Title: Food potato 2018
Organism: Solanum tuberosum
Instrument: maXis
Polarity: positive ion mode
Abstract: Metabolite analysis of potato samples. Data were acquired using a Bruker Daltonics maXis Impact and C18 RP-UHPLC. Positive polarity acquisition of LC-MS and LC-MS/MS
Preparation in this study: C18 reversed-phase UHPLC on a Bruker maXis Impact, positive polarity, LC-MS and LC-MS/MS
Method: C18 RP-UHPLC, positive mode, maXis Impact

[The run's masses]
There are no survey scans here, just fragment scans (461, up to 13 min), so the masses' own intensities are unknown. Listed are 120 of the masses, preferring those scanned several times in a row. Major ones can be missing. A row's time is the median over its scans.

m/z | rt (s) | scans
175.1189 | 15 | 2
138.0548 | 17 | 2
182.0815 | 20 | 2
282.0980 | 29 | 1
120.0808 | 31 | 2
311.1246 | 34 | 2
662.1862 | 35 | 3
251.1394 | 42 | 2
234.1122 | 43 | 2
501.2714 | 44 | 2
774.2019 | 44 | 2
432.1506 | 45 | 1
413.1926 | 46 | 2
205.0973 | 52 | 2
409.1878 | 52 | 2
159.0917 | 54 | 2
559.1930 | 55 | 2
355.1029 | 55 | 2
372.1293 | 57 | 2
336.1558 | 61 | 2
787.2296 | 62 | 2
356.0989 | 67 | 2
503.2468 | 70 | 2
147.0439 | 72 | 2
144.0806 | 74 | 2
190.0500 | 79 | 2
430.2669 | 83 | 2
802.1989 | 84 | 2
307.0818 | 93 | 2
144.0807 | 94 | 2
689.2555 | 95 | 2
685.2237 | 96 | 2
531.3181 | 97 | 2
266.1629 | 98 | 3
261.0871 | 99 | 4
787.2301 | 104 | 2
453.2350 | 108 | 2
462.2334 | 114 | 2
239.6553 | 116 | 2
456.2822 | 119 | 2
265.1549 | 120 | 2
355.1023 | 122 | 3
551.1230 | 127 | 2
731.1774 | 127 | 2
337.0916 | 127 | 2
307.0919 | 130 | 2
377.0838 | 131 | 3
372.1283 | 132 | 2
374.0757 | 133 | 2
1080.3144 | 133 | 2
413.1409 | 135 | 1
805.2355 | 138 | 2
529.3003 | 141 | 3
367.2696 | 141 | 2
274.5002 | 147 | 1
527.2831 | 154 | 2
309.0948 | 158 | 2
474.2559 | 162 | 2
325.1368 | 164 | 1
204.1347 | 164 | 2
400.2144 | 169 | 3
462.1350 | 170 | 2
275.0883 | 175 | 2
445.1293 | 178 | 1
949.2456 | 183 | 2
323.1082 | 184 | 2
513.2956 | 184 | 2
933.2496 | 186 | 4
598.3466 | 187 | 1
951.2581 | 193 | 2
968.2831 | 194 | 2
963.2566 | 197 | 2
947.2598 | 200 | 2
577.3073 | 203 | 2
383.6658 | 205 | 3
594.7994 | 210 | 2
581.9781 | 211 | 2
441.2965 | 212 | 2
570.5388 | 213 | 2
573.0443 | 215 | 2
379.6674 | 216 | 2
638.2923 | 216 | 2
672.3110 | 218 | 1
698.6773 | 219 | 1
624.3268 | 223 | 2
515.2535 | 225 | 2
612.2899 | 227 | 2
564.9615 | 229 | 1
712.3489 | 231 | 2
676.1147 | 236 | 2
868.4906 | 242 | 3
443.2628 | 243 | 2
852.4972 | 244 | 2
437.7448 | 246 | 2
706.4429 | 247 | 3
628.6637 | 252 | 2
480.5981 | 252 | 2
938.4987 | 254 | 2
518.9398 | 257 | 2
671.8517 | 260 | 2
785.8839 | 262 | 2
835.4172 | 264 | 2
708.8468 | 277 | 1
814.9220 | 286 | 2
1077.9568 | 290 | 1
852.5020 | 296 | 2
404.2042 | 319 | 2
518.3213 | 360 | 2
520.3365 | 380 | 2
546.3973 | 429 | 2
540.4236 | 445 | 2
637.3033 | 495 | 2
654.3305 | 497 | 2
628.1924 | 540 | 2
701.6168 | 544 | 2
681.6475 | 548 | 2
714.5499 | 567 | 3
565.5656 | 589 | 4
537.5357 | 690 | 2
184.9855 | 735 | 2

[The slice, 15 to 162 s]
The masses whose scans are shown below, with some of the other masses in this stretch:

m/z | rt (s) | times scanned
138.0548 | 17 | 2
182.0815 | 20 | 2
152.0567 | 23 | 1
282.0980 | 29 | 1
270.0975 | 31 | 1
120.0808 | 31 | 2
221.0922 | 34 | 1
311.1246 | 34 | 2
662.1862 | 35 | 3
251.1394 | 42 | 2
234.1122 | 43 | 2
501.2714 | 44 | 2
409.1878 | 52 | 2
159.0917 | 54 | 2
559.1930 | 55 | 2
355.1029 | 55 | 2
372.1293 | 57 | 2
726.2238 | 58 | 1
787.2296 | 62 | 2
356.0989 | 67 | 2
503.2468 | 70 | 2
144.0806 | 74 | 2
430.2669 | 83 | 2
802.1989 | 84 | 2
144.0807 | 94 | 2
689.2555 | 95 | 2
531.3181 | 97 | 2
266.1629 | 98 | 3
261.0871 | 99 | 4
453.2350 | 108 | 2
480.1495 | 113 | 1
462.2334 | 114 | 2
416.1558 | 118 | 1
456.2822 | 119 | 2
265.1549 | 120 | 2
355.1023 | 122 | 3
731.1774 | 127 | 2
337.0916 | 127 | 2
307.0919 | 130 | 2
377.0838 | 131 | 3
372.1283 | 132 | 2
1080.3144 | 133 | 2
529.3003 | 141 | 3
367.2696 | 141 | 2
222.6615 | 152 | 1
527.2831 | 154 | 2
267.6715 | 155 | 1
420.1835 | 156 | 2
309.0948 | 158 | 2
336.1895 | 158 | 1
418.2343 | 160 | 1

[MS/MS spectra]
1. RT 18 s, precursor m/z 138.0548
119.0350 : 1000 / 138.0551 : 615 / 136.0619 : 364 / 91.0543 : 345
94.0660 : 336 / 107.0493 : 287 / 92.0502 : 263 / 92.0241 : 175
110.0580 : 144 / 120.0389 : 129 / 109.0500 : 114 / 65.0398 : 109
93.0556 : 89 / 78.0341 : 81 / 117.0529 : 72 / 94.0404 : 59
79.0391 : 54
Ion formula C7H8NO2+; adduct and structure open. This scan alone may not settle the call.

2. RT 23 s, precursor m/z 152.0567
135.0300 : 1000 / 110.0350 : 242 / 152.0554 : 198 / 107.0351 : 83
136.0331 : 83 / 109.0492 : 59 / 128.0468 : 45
Ion formula C5H6N5O+; adduct and structure open. Class: Imidazopyrimidines.
Annotated peaks: m/z 107.0351 C4H3N4+ (loss of CH3NO) | m/z 110.0350 C4H4N3O+ (loss of CH2N2) | m/z 135.0300 C5H3N4O+ (loss of NH3) | m/z 152.0554 precursor

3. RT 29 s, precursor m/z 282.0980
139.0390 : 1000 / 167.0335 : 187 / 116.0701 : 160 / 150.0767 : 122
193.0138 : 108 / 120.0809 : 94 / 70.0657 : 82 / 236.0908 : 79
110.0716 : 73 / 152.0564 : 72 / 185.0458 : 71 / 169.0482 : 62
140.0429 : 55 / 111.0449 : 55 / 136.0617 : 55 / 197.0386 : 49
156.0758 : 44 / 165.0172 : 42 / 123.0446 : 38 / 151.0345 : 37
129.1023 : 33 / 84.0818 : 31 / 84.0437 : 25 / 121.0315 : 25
C13H16NO6+ fits the precursor's mass; [M+H]+ of C13H15NO6. Structure not assigned.
Annotated peaks: m/z 70.0657 C4H8N+ | m/z 111.0449 C6H7O2+ | m/z 116.0701 C5H10NO2+ | m/z 120.0809 C8H10N+ | m/z 139.0390 C7H7O3+ | m/z 150.0767 C5H12NO4+ | m/z 165.0172 C8H5O4+ | m/z 167.0335 C8H7O4+ | m/z 169.0482 C8H9O4+ | m/z 193.0138 C9H5O5+ (loss of C4H11NO) | m/z 236.0908 C12H14NO4+ (loss of CH2O2)

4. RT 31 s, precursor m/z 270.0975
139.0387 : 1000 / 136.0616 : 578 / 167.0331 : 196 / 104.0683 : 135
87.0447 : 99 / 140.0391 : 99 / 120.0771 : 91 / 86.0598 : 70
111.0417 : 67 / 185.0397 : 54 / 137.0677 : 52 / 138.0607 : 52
Ion formula C12H16NO6+; adduct and structure open.
Annotated peaks: m/z 86.0598 C4H8NO+ | m/z 87.0447 C4H7O2+ | m/z 139.0387 C7H7O3+ | m/z 167.0331 C8H7O4+

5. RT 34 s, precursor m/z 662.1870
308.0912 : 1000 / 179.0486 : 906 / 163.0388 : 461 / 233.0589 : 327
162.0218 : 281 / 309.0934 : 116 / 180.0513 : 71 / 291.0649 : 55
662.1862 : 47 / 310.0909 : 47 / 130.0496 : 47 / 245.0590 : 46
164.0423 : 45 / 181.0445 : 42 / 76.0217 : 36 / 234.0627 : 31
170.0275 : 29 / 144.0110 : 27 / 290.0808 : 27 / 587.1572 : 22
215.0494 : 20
Ion formula C26H36N3O15S+; adduct and structure open. Class: Carboxylic acids and derivatives.
Annotated peaks: m/z 130.0496 C5H8NO3+ | m/z 162.0218 C5H8NO3S+ | m/z 163.0388 C9H7O3+ | m/z 181.0445 C4H9N2O6+ | m/z 662.1862 precursor

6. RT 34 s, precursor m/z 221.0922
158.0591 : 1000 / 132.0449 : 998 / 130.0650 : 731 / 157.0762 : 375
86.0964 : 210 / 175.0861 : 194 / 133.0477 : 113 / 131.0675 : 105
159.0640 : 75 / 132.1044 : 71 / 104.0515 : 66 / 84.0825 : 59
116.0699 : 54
Ion C11H13N2O3+, likely [M+H]+ of C11H12N2O3; structure open.
Structure candidates for C11H12N2O3 [M+H]+, most likely first: Oxindolylalanine, NC(CC1C(=O)Nc2ccccc21)C(=O)O: 0.39 | 2-amino-3-(3-hydroxyindol-3-yl)propanoic acid, NC(CC1(O)C=Nc2ccccc21)C(=O)O: 0.05 | 2-(3-amino-2-oxo-3,4-dihydro-1H-quinolin-4-yl)acetic acid, NC1C(=O)Nc2ccccc2C1CC(=O)O: 0.04 | NC1CC2(O)C(O)c3ccccc3N2C1=O (in silico): 0.03 | none of these: 0.49
Annotated peaks: m/z 116.0699 C5H10NO2+ | m/z 130.0650 C9H8N+ (loss of C2H5NO3) | m/z 132.0449 C8H6NO+ (loss of C3H7NO2) | m/z 157.0762 C10H9N2+ (loss of CH2O2 + H2O) | m/z 158.0591 C10H8NO+ (loss of CH5NO2) | m/z 175.0861 C10H11N2O+ (loss of CH2O2)

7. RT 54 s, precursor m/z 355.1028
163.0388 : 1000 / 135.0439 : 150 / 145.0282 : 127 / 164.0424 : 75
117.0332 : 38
Level 2: Chlorogenic Acid | C16H18O9 | [M+H]+ | C1(O)(C(=O)O)CC(O)C(O)C(OC(=O)C=Cc2ccc(O)c(O)c2)C1 The isomer Cryptochlorogenic acid (O=C(C=Cc1ccc(O)c(O)c1)OC1C(O)CC(O)(C(=O)O)CC1O) fits about as well.
Annotated peaks: m/z 117.0332 C8H5O+ | m/z 135.0439 C8H7O2+ | m/z 145.0282 C9H5O2+ | m/z 163.0388 C9H7O3+

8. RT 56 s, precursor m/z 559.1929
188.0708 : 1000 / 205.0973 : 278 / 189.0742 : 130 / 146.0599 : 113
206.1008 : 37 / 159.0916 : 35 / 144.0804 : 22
Tentative formulas, best first: C27H31N2O11+ 0.09. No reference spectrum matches.

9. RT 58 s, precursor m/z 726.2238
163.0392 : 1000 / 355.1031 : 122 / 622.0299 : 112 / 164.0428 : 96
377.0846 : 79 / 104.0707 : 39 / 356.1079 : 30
Comes out with scan 7, and the two masses fit one molecule, C16H18O9, as [M+H]+ there and [2M+NH4]+ here. Likely Chlorogenic Acid, O=C(C=Cc1ccc(O)c(O)c1)OC1CC(O)(C(=O)O)CC(O)C1O (C16H18O9, [2M+NH4]+). This ion alone may not settle the call.
Annotated peaks: m/z 163.0392 C9H7O3+ caffeoyl acylium | m/z 355.1031 C16H19O9+ | m/z 377.0846 C18H17O9+

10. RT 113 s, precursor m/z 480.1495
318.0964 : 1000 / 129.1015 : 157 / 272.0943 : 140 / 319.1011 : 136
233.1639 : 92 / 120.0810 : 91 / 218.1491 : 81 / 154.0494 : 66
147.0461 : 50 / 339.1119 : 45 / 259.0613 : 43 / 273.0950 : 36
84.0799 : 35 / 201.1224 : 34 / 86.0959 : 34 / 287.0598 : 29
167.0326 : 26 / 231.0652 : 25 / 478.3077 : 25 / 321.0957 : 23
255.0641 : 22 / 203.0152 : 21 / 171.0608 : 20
Neutral losses: C6H10O5 to 318.0964. Fragments with one fitting formula: 120.0810 C8H10N+. No confident formula. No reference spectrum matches.

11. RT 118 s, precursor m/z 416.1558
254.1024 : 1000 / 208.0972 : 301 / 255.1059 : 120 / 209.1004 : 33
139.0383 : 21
Neutral losses: C6H10O5 to 254.1024. Tentative formulas, best first: C18H26NO10+ 0.71. The first would be C18H22O10 as [M+NH4]+. If C18H26NO10+: fragments: 254.1024 C12H16NO5+, 208.0972 C11H14NO3+. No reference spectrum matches.

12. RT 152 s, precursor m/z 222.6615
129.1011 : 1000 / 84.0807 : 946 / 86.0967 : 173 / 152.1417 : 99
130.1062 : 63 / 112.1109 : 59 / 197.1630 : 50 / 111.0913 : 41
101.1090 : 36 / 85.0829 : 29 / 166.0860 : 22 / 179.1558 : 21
No confident formula. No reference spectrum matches.

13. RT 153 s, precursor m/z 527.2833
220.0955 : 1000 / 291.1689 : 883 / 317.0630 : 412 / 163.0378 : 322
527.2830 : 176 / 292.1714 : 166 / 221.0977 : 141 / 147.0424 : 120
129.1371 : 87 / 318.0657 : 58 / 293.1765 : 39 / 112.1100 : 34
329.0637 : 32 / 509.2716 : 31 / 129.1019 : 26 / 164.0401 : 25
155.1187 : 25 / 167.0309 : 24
Ion C28H39N4O6+, likely [M+H]+ of C28H38N4O6; structure open.
Structure candidates for C28H38N4O6 [M+H]+, most likely first: O=C(C=Cc1ccc(O)c(O)c1)NCCCNCCCCNCCCNC(=O)C=Cc1ccc(O)c(O)c1: 0.47 | NCCCN(CCCCN(CCCN)C(=O)C=Cc1ccc(O)c(O)c1)C(=O)C=Cc1ccc(O)c(O)c1: 0.17 | none of these: 0.36
Annotated peaks: m/z 147.0424 C7H5N3O+• | m/z 163.0378 C9H7O3+ | m/z 291.1689 C16H23N2O3+ | m/z 317.0630 C14H11N3O6+• | m/z 527.2830 precursor

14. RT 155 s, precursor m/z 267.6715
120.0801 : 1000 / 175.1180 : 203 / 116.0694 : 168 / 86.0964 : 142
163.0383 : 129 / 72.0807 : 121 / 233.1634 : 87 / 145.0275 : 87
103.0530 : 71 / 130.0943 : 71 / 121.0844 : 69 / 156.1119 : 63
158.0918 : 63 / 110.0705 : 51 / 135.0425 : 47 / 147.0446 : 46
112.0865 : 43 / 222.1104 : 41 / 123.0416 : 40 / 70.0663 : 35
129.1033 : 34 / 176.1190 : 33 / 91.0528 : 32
No confident formula. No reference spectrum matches.

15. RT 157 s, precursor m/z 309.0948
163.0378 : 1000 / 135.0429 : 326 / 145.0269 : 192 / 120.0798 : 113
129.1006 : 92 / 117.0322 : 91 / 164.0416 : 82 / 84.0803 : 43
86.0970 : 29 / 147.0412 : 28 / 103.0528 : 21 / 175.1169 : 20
Neutral losses: C6H10O4 to 163.0378. No confident formula. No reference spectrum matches.

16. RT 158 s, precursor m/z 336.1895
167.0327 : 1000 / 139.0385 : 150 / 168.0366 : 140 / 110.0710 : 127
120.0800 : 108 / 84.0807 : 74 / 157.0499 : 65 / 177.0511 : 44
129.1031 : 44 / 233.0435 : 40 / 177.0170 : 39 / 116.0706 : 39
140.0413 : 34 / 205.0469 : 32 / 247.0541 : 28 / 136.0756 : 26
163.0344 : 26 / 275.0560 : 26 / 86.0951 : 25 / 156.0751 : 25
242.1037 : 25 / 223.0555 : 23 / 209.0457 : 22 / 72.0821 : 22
Ion C17H26N3O4+, likely [M+H]+ of C17H25N3O4; structure open. This scan alone may not settle the call.
Structure candidates for C17H25N3O4 [M+H]+, most likely first: Phe-Leu-Gly, CC(C)CC(NC(=O)C(N)Cc1ccccc1)C(=O)NCC(=O)O: 0.08 | Phe-Ile-Gly, CCC(C)C(NC(=O)C(N)Cc1ccccc1)C(=O)NCC(=O)O: 0.07 | none of these: 0.85
Annotated peaks: m/z 84.0807 C5H10N+ | m/z 110.0710 C5H8N3+ | m/z 120.0800 C8H10N+ | m/z 139.0385 C7H7O3+ | m/z 157.0499 C7H9O4+

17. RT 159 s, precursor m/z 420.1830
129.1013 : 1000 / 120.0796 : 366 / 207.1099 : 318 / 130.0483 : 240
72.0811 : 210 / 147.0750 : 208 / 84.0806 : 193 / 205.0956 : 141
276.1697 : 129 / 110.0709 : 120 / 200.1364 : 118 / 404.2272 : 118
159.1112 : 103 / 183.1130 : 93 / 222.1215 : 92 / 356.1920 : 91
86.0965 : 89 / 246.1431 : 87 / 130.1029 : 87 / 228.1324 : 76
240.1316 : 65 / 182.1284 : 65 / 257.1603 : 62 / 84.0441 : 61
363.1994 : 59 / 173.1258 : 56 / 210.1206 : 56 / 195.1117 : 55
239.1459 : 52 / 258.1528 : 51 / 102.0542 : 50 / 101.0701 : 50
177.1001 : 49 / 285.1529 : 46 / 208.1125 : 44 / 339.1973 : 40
Fragments with one fitting formula: 102.0542 C4H8NO2+, 86.0965 C5H12N+, 84.0806 C5H10N+, 84.0441 C4H6NO+, 72.0811 C4H10N+. Possible markers: 84.0806 (lysine or pipecolate immonium). No confident formula. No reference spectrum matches.

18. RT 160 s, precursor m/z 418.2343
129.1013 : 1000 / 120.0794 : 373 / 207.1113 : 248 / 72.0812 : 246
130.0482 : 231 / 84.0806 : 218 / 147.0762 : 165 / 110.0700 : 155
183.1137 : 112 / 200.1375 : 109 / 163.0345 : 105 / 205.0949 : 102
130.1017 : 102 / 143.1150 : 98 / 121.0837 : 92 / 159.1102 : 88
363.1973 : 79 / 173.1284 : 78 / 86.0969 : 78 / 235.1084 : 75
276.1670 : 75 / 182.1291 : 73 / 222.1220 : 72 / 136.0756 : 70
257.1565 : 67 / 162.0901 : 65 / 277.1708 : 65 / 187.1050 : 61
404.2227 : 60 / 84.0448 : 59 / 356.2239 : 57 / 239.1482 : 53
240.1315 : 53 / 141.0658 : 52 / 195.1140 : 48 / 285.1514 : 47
Fragments with one fitting formula: 86.0969 C5H12N+, 84.0806 C5H10N+, 84.0448 C4H6NO+, 72.0812 C4H10N+. Possible markers: 84.0806 (lysine or pipecolate immonium). No confident formula. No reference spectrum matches.

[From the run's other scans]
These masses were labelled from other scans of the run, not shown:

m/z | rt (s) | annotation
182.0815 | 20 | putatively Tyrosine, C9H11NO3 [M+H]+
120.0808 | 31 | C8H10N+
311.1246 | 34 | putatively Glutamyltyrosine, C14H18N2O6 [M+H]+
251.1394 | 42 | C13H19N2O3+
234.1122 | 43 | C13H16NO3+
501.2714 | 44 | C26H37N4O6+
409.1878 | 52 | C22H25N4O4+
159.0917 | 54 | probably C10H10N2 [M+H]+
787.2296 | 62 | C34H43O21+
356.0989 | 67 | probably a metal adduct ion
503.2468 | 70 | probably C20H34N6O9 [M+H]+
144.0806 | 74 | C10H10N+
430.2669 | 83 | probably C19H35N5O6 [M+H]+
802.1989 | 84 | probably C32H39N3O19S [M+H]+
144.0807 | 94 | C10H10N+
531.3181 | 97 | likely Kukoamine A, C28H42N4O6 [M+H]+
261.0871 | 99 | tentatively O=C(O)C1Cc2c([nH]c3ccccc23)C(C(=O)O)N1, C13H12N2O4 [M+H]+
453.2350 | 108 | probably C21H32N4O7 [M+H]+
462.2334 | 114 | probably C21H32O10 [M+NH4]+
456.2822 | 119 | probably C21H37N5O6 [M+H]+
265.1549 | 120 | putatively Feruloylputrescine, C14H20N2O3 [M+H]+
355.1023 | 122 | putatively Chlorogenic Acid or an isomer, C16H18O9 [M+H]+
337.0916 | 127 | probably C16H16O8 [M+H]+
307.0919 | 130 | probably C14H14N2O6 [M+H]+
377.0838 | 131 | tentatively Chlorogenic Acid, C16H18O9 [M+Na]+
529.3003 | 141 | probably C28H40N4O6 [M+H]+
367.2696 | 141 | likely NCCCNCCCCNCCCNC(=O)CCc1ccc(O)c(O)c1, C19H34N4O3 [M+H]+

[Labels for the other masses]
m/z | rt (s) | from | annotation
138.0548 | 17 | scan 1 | probably C7H8NO2+
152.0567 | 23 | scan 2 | C5H6N5O+
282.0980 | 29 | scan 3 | probably C13H15NO6 [M+H]+
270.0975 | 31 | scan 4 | C12H16NO6+
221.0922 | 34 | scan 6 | probably C11H12N2O3 [M+H]+
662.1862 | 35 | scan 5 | C26H36N3O15S+
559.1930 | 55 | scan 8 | not assigned
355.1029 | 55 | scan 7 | putatively Chlorogenic Acid or an isomer, C16H18O9 [M+H]+
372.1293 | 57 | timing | probably [M+NH4]+ of the molecule that gives 355.1029 (putatively Chlorogenic Acid or an isomer)
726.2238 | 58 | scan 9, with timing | probably [2M+NH4]+ of the molecule that gives 355.1029 (putatively Chlorogenic Acid or an isomer)
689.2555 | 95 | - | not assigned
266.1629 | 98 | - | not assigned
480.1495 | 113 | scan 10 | not assigned
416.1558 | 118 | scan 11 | not assigned
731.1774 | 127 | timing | probably [2M+Na]+ of the molecule that gives 355.1023 (putatively Chlorogenic Acid or an isomer)
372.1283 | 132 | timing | probably [M+NH4]+ of the molecule that gives 377.0838 (tentatively Chlorogenic Acid)
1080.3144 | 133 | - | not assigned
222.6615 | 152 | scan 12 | not assigned
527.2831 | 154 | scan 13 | probably C28H38N4O6 [M+H]+
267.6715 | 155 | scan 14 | not assigned
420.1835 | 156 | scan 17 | not assigned
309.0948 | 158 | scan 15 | not assigned
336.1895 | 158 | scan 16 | probably C17H25N3O4 [M+H]+
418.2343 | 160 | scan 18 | not assigned

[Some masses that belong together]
- At 55 s, 3 masses probably come from one molecule, putatively Chlorogenic Acid or an isomer (C16H18O9): 355.1029 [M+H]+, 372.1293 [M+NH4]+ and 726.2238 [2M+NH4]+.
- At 122 s, 2 masses probably come from one molecule, putatively Chlorogenic Acid or an isomer (C16H18O9): 355.1023 [M+H]+ and 731.1774 [2M+Na]+.
- At 131 s, 2 masses probably come from one molecule, tentatively Chlorogenic Acid (C16H18O9): 377.0838 [M+Na]+ and 372.1283 [M+NH4]+.